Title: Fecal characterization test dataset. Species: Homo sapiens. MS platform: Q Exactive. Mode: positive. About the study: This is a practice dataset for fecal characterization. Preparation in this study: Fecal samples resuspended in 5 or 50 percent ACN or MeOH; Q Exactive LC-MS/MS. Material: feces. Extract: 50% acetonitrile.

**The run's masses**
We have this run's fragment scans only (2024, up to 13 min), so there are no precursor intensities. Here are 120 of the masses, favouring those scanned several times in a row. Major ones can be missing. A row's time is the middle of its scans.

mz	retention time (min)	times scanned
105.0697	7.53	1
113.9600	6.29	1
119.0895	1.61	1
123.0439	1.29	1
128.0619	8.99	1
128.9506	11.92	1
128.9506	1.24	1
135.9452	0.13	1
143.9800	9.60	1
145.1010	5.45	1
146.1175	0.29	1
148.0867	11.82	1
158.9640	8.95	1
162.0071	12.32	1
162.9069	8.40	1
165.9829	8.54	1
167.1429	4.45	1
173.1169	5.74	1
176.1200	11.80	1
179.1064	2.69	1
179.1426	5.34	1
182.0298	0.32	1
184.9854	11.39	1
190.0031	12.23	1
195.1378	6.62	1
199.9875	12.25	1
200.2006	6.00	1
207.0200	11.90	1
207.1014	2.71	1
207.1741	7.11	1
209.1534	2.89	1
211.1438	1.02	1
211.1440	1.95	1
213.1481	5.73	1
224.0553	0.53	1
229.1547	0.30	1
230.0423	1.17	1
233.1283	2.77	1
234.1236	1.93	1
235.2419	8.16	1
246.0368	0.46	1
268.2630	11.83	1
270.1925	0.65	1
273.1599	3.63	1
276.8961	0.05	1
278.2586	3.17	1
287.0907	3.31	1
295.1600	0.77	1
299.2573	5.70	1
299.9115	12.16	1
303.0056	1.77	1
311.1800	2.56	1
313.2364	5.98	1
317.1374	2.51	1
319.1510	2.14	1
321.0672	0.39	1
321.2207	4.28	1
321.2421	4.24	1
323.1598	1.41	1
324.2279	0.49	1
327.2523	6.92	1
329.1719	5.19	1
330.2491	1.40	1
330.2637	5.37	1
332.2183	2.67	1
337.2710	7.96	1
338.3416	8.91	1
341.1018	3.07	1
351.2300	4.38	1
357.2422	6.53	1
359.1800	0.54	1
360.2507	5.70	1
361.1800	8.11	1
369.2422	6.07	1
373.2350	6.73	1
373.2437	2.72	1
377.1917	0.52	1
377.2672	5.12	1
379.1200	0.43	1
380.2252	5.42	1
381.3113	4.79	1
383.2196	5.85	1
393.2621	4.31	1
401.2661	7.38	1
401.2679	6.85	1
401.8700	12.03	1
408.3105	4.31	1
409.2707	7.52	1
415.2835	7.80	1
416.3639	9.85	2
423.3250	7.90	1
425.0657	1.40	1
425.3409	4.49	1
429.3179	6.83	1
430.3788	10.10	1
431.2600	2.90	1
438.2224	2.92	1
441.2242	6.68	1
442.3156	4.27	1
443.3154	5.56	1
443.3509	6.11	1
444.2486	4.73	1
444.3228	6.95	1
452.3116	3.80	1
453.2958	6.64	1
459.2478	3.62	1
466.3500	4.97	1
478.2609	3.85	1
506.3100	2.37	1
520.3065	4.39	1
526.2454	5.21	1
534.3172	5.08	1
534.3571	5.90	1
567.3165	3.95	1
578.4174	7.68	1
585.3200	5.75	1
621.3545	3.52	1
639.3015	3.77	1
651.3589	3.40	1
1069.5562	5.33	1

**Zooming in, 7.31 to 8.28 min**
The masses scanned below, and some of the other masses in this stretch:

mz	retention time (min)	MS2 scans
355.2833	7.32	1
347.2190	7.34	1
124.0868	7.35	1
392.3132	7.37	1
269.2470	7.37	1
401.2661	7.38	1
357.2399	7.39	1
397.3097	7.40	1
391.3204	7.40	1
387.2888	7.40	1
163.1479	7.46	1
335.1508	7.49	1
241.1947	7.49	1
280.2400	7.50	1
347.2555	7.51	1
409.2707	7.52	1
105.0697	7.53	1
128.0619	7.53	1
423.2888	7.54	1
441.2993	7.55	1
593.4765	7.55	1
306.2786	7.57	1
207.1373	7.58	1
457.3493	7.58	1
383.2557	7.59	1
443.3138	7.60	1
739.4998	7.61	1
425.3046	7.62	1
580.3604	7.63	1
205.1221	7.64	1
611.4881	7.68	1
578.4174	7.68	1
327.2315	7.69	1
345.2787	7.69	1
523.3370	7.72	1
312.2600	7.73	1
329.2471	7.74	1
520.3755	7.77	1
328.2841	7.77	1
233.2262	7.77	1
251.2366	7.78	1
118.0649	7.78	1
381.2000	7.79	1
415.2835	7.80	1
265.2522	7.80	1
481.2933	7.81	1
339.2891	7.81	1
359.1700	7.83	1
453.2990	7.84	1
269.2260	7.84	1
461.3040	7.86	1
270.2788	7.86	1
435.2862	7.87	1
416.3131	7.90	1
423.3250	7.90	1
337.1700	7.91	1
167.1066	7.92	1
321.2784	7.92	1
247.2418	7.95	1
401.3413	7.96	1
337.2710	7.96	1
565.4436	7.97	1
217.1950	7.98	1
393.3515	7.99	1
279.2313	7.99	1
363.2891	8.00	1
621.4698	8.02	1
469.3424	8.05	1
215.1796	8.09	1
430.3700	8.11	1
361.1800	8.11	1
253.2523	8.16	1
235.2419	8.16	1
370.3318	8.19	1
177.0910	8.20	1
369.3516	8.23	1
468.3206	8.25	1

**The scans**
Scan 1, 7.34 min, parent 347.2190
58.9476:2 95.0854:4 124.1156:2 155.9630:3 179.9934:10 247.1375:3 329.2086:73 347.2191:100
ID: Best ion formula, uncertain: C19H32NaO4+. Confidence 0.67.
Peak assignments:
95.0854 C7H11+
329.2086 C19H30NaO3+
347.2191 C19H32NaO4+ precursor

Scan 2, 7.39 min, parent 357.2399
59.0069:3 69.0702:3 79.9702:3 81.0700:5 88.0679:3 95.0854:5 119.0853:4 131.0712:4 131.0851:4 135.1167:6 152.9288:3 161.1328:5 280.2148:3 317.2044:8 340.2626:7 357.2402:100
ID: Best ion formula, uncertain: C21H34NaO3+. This ion alone may not settle the call. Confidence 0.57.
Peak assignments:
69.0702 C5H9+
81.0700 C6H9+
95.0854 C7H11+
119.0853 C9H11+
131.0712 C6H11O3+
131.0851 C10H11+
135.1167 C10H15+
161.1328 C12H17+
357.2402 C21H34NaO3+ precursor

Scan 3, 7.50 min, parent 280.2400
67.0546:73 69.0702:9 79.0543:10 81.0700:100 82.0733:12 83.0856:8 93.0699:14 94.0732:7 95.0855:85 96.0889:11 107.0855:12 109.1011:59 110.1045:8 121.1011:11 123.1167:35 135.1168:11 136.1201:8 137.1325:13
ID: Small ions: 137.1325 C10H17+, 135.1168 C10H15+, 123.1167 C9H15+, 121.1011 C9H13+, 109.1011 C8H13+, 107.0855 C8H11+, 95.0855 C7H11+, 93.0699 C7H9+, 83.0856 C6H11+, 81.0700 C6H9+, 79.0543 C6H7+, 69.0702 C5H9+, 67.0546 C5H7+. No confident formula. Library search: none.

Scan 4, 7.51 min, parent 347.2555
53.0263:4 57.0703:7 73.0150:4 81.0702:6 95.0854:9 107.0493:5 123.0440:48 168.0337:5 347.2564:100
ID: Small ions: 123.0440 C7H7O2+, 107.0493 C7H7O+, 95.0854 C7H11+, 81.0702 C6H9+, 57.0703 C4H9+. Tentative formulas, best first: C20H36NaO3+ 0.09. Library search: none.

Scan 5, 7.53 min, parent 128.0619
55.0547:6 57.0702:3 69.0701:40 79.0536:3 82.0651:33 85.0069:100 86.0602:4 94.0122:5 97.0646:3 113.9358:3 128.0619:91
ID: No confident formula. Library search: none.

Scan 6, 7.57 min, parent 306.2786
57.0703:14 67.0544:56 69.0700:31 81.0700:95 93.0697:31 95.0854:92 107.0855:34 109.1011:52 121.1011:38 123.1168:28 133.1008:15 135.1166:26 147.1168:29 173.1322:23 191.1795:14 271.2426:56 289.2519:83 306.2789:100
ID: The ion is C20H36NO+. Confidence 0.99.
Peak assignments:
57.0703 C4H9+
67.0544 C5H7+
69.0700 C5H9+
81.0700 C6H9+
93.0697 C7H9+
95.0854 C7H11+
107.0855 C8H11+
109.1011 C8H13+
121.1011 C9H13+
123.1168 C9H15+
133.1008 C10H13+
135.1166 C10H15+
147.1168 C11H15+
191.1795 C14H23+
271.2426 C20H31+
289.2519 C20H33O+
306.2789 C20H36NO+ precursor

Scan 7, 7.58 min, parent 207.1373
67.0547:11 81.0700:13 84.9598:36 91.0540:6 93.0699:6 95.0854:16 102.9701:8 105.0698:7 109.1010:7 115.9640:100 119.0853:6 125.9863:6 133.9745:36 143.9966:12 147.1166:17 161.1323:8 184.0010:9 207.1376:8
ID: Best ion formula, uncertain: C13H19O2+. Much of the strong signal is not assigned to this ion.

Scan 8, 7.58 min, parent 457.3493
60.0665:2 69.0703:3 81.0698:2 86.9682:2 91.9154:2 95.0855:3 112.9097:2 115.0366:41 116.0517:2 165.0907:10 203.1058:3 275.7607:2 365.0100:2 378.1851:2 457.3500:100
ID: Best ion formula, uncertain: C26H49O6+. A better scan would help confirm this.

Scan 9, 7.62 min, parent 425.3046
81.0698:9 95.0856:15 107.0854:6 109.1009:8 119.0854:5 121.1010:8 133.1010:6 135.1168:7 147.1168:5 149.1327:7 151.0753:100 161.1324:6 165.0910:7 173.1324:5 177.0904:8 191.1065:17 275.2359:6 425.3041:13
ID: The ion is C28H41O3+. Confidence 1.00. Likely class: Prenol lipids.
Peak assignments:
81.0698 C6H9+
95.0856 C7H11+
107.0854 C8H11+
109.1009 C8H13+
119.0854 C9H11+
121.1010 C9H13+
133.1010 C10H13+
135.1168 C10H15+
147.1168 C11H15+
149.1327 C11H17+
151.0753 C9H11O2+
161.1324 C12H17+
165.0910 C10H13O2+
173.1324 C13H17+
177.0904 C11H13O2+
191.1065 C12H15O2+
275.2359 C19H31O+
425.3041 C28H41O3+ precursor

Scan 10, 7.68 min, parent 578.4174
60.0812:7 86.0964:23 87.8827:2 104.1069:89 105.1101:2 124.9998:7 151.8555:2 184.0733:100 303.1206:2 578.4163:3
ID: lysophosphatidylcholine; LPC 22:1; C30H60NO7P; [M+H]+.
Peak assignments:
60.0812 C3H10N+
86.0964 C5H12N+
104.1069 C5H14NO+
124.9998 C2H6O4P+
184.0733 C5H15NO4P+
578.4163 C30H61NO7P+ precursor

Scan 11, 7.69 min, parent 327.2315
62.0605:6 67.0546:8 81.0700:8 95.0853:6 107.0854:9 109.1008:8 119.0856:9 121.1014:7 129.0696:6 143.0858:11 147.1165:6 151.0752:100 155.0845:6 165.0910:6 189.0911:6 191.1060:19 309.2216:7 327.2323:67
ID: The ion is C22H31O2+. Possibly formed in the source. Confidence 0.99.
Peak assignments:
67.0546 C5H7+
81.0700 C6H9+
95.0853 C7H11+
107.0854 C8H11+
109.1008 C8H13+
119.0856 C9H11+
121.1014 C9H13+
129.0696 C10H9+
143.0858 C11H11+
147.1165 C11H15+
151.0752 C9H11O2+
165.0910 C10H13O2+
189.0911 C12H13O2+
191.1060 C12H15O2+
309.2216 C22H29O+
327.2323 C22H31O2+ precursor

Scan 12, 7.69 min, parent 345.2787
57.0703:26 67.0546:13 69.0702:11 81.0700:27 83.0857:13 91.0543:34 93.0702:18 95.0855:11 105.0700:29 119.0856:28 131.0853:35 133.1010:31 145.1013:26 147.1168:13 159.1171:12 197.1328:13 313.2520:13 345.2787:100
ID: A weak lead: FA 22:4;O methyl ester, C23H38O3, [M+H-H2O]+. Confidence 0.56.
Peak assignments:
57.0703 C4H9+
67.0546 C5H7+
69.0702 C5H9+
81.0700 C6H9+
83.0857 C6H11+
91.0543 C7H7+
93.0702 C7H9+
95.0855 C7H11+
105.0700 C8H9+
119.0856 C9H11+
131.0853 C10H11+
133.1010 C10H13+
145.1013 C11H13+
147.1168 C11H15+
159.1171 C12H15+
313.2520 C22H33O+
345.2787 C23H37O2+ precursor

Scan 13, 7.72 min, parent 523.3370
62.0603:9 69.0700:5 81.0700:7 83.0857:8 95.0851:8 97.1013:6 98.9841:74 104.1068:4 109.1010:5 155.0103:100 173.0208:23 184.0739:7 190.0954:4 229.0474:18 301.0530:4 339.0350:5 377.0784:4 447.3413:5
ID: C26H52O8P+; most likely C26H51O8P as [M+H]+. No structure assigned. Confidence 0.73. Likely class: Glycerophospholipids.
Peak assignments:
69.0700 C5H9+
81.0700 C6H9+
83.0857 C6H11+
95.0851 C7H11+
97.1013 C7H13+
98.9841 H4O4P+
109.1010 C8H13+
155.0103 C3H8O5P+
173.0208 C3H10O6P+
229.0474 C6H14O7P+

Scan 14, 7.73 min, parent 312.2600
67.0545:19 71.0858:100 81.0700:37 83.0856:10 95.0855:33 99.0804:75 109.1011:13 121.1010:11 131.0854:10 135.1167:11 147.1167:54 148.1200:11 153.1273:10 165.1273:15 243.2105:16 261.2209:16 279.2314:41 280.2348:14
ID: Small ions: 109.1011 C8H13+, 99.0804 C6H11O+, 95.0855 C7H11+, 83.0856 C6H11+, 81.0700 C6H9+, 71.0858 C5H11+, 67.0545 C5H7+. No confident formula. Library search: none.

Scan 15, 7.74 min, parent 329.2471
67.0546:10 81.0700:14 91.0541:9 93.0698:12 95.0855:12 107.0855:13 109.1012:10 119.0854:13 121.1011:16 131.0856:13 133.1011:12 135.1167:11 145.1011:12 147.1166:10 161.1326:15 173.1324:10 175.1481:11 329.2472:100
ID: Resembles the [M+H-H2O]+ spectrum of FA 20:4;O (m/z 303.2319); the precursor differs by +C2H2. Ion formula C22H33O2+. Likely change: C2H2 more (two carbons and a double bond). Treat the relationship as a lead only.
Peak assignments:
67.0546 C5H7+
81.0700 C6H9+
91.0541 C7H7+
93.0698 C7H9+
95.0855 C7H11+
107.0855 C8H11+
109.1012 C8H13+
119.0854 C9H11+
121.1011 C9H13+
131.0856 C10H11+
133.1011 C10H13+
135.1167 C10H15+
145.1011 C11H13+
147.1166 C11H15+
161.1326 C12H17+
173.1324 C13H17+
175.1481 C13H19+
329.2472 C22H33O2+ precursor

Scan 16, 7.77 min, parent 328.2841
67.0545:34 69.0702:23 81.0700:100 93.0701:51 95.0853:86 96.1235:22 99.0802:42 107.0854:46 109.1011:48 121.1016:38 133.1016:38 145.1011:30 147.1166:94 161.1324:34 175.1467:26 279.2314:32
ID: The ion is C19H38NO3+. Confidence 0.99.
Peak assignments:
67.0545 C5H7+
69.0702 C5H9+
81.0700 C6H9+
93.0701 C7H9+
95.0853 C7H11+
99.0802 C6H11O+
107.0854 C8H11+
109.1011 C8H13+
121.1016 C9H13+
133.1016 C10H13+
145.1011 C11H13+
147.1166 C11H15+
161.1324 C12H17+
279.2314 C18H31O2+

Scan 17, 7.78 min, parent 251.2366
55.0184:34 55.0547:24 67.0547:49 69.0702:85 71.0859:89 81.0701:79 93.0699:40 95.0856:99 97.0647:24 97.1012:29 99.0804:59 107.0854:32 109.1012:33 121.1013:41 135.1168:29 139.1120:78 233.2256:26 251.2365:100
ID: The ion is C17H31O+. Confidence 1.00.
Peak assignments:
55.0184 C3H3O+
55.0547 C4H7+
67.0547 C5H7+
69.0702 C5H9+
71.0859 C5H11+
81.0701 C6H9+
93.0699 C7H9+
95.0856 C7H11+
97.0647 C6H9O+
97.1012 C7H13+
99.0804 C6H11O+
107.0854 C8H11+
109.1012 C8H13+
121.1013 C9H13+
135.1168 C10H15+
139.1120 C9H15O+
233.2256 C17H29+
251.2365 C17H31O+ precursor

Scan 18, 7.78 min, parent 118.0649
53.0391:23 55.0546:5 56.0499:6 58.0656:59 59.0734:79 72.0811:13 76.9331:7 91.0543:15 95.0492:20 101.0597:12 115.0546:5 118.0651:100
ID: The ion is C8H8N+.

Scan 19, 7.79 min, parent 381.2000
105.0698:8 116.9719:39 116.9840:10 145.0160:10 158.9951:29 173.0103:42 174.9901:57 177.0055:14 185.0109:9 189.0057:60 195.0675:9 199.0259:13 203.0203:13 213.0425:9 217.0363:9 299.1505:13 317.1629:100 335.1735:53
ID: Small ions: 105.0698 C8H9+. No confident formula. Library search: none.

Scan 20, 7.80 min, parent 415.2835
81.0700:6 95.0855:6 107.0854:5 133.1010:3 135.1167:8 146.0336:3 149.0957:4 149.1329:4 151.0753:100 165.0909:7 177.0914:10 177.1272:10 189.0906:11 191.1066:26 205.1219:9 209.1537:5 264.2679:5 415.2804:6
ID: The ion is C26H39O4+. Confidence 1.00.
Peak assignments:
81.0700 C6H9+
95.0855 C7H11+
107.0854 C8H11+
135.1167 C10H15+
149.0957 C10H13O+
151.0753 C9H11O2+
165.0909 C10H13O2+
177.0914 C11H13O2+
177.1272 C12H17O+
189.0906 C12H13O2+
191.1066 C12H15O2+
205.1219 C13H17O2+
209.1537 C13H21O2+
415.2804 C26H39O4+ precursor

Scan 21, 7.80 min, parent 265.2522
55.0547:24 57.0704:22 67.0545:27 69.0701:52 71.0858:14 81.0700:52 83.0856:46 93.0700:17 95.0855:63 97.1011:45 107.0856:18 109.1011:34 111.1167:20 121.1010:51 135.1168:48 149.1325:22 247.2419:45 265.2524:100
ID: The ion is C18H33O+. Confidence 1.00. Likely class: Fatty Acyls.
Peak assignments:
55.0547 C4H7+
57.0704 C4H9+
67.0545 C5H7+
69.0701 C5H9+
71.0858 C5H11+
81.0700 C6H9+
83.0856 C6H11+
93.0700 C7H9+
95.0855 C7H11+
97.1011 C7H13+
107.0856 C8H11+
109.1011 C8H13+
111.1167 C8H15+
121.1010 C9H13+
135.1168 C10H15+
149.1325 C11H17+
247.2419 C18H31+
265.2524 C18H33O+ precursor

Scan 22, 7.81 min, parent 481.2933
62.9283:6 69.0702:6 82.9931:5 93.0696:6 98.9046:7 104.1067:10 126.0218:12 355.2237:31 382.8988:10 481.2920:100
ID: Small ions: 104.1067 C5H14NO+, 93.0696 C7H9+, 69.0702 C5H9+. No confident formula. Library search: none.

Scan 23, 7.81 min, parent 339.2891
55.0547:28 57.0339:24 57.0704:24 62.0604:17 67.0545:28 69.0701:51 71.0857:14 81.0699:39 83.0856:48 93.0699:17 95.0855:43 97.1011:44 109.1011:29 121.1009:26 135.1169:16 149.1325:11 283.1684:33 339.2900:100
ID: C21H39O3+; most likely C21H40O4 as [M+H-H2O]+. No structure assigned. Confidence 0.97. Likely class: Glycerolipids.
Peak assignments:
55.0547 C4H7+
57.0339 C3H5O+
57.0704 C4H9+
67.0545 C5H7+
69.0701 C5H9+
71.0857 C5H11+
81.0699 C6H9+
83.0856 C6H11+
93.0699 C7H9+
95.0855 C7H11+
97.1011 C7H13+
109.1011 C8H13+
121.1009 C9H13+
135.1169 C10H15+
149.1325 C11H17+
339.2900 C21H39O3+ precursor

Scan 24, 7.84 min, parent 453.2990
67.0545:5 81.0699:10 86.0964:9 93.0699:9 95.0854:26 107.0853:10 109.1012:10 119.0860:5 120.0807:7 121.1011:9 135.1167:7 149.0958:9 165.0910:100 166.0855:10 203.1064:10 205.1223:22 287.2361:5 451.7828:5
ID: The ion is C29H41O4+. Confidence 0.99. Likely class: Prenol lipids.
Peak assignments:
67.0545 C5H7+
81.0699 C6H9+
93.0699 C7H9+
95.0854 C7H11+
107.0853 C8H11+
109.1012 C8H13+
119.0860 C9H11+
121.1011 C9H13+
135.1167 C10H15+
149.0958 C10H13O+
165.0910 C10H13O2+
203.1064 C13H15O2+
205.1223 C13H17O2+
287.2361 C20H31O+

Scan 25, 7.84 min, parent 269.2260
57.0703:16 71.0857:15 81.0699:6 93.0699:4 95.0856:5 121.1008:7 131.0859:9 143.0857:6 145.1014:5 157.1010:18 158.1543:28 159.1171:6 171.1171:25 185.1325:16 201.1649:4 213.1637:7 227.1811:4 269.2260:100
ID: The ion is C20H29+. Confidence 1.00.
Peak assignments:
57.0703 C4H9+
71.0857 C5H11+
81.0699 C6H9+
93.0699 C7H9+
95.0856 C7H11+
121.1008 C9H13+
131.0859 C10H11+
143.0857 C11H11+
145.1014 C11H13+
157.1010 C12H13+
159.1171 C12H15+
171.1171 C13H15+
185.1325 C14H17+
213.1637 C16H21+
269.2260 C20H29+ precursor

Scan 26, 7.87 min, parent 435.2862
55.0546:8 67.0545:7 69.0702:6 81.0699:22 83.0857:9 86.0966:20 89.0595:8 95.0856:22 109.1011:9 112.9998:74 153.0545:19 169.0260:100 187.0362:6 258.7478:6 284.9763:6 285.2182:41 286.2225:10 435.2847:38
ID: Small ions: 153.0545 C8H9O3+, 109.1011 C8H13+, 95.0856 C7H11+, 89.0595 C4H9O2+, 86.0966 C5H12N+, 83.0857 C6H11+, 81.0699 C6H9+, 69.0702 C5H9+, 67.0545 C5H7+, 55.0546 C4H7+. No confident formula. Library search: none.

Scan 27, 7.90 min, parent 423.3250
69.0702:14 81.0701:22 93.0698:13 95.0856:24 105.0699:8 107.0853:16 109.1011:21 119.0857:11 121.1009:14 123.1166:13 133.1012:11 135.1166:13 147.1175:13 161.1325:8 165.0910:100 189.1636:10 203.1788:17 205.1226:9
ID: The ion is C29H43O2+. Confidence 1.00. Likely class: Prenol lipids.
Peak assignments:
69.0702 C5H9+
81.0701 C6H9+
93.0698 C7H9+
95.0856 C7H11+
105.0699 C8H9+
107.0853 C8H11+
109.1011 C8H13+
119.0857 C9H11+
121.1009 C9H13+
123.1166 C9H15+
133.1012 C10H13+
135.1166 C10H15+
147.1175 C11H15+
161.1325 C12H17+
165.0910 C10H13O2+
189.1636 C14H21+
203.1788 C15H23+
205.1226 C13H17O2+

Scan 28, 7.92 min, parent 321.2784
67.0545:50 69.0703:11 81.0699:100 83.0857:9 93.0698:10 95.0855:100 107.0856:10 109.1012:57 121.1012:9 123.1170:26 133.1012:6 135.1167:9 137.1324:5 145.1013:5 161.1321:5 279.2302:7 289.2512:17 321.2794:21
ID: A weak lead: FA 20:2;O methyl ester, C21H38O3, [M+H-H2O]+. Confidence 0.83.
Peak assignments:
67.0545 C5H7+
69.0703 C5H9+
81.0699 C6H9+
83.0857 C6H11+
93.0698 C7H9+
95.0855 C7H11+
107.0856 C8H11+
109.1012 C8H13+
121.1012 C9H13+
123.1170 C9H15+
133.1012 C10H13+
135.1167 C10H15+
137.1324 C10H17+
145.1013 C11H13+
161.1321 C12H17+
321.2794 C21H37O2+ precursor

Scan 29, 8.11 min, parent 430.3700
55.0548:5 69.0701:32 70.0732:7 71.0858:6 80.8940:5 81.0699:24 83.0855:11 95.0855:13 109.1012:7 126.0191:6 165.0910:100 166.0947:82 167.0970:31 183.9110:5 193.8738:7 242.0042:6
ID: Small ions: 126.0191 C5H4NO3+, 109.1012 C8H13+, 95.0855 C7H11+, 83.0855 C6H11+, 81.0699 C6H9+, 71.0858 C5H11+, 69.0701 C5H9+. No confident formula. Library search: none.

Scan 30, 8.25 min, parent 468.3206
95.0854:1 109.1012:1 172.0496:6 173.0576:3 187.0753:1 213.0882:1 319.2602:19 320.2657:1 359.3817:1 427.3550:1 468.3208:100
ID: Small ions: 109.1012 C8H13+, 95.0854 C7H11+. Tentative formulas, best first: C24H48NNaO4P+ 0.08. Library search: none.

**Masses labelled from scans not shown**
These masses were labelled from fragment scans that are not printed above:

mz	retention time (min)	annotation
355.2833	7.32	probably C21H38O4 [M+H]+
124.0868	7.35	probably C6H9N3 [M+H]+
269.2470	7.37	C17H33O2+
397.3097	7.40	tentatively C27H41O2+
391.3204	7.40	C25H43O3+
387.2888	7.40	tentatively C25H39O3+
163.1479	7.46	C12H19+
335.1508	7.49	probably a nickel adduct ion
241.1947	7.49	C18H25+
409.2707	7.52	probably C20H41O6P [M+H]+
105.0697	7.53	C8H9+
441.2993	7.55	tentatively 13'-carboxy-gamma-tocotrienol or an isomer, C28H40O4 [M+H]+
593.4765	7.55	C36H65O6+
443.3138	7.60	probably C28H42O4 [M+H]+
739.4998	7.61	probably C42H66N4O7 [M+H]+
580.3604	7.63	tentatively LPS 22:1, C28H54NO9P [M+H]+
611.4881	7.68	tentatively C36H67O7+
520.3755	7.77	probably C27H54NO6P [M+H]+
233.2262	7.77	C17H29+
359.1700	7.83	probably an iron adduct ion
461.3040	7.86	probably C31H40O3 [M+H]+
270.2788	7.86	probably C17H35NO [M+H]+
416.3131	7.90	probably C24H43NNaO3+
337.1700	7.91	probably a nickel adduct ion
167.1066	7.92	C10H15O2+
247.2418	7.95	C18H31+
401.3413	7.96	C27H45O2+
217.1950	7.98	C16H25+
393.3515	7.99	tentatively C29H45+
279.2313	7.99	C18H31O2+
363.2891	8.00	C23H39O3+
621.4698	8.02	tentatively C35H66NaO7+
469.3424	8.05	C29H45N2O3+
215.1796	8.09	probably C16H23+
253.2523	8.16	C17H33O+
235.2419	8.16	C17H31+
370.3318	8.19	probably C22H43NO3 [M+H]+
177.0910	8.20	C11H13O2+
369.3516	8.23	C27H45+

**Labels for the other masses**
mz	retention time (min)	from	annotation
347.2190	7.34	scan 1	tentatively C19H32NaO4+
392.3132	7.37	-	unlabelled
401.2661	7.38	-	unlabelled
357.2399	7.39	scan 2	tentatively C21H34NaO3+
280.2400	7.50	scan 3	unlabelled
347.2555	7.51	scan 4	unlabelled
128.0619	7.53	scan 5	unlabelled
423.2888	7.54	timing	probably [M+H-H2O]+ of the molecule that gives 441.2993 (tentatively 13'-carboxy-gamma-tocotrienol or an isomer)
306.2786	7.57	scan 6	C20H36NO+
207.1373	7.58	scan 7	tentatively C13H19O2+ (the spectrum may be mixed)
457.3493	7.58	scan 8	tentatively C26H49O6+
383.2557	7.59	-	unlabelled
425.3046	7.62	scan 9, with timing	probably [M+H-H2O]+ of the molecule that gives 443.3138 (C28H42O4)
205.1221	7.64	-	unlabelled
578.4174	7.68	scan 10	LPC 22:1, C30H60NO7P [M+H]+
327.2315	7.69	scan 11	C22H31O2+
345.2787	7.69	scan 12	tentatively FA 22:4;O methyl ester, C23H38O3 [M+H-H2O]+
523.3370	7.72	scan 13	probably C26H51O8P [M+H]+
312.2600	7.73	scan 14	unlabelled
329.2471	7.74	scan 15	C22H33O2+
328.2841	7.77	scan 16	C19H38NO3+
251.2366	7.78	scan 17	C17H31O+
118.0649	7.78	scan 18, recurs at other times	probably C8H8N+ (perhaps background, or a peak's tail)
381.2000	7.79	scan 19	unlabelled
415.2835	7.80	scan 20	C26H39O4+
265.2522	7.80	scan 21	C18H33O+
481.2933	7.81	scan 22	unlabelled
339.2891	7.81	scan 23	probably C21H40O4 [M+H-H2O]+
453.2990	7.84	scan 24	C29H41O4+
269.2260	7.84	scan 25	C20H29+
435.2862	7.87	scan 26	unlabelled
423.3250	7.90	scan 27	C29H43O2+
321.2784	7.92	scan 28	tentatively FA 20:2;O methyl ester, C21H38O3 [M+H-H2O]+
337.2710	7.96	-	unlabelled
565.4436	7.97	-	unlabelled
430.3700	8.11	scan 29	unlabelled
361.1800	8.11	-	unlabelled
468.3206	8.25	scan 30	unlabelled

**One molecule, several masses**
- At 7.55 min, 2 masses probably come from one molecule, tentatively 13'-carboxy-gamma-tocotrienol or an isomer (C28H40O4): 441.2993 [M+H]+ and 423.2888 [M+H-H2O]+.
- At 7.60 min, 2 masses probably come from one molecule, C28H42O4: 443.3138 [M+H]+ and 425.3046 [M+H-H2O]+.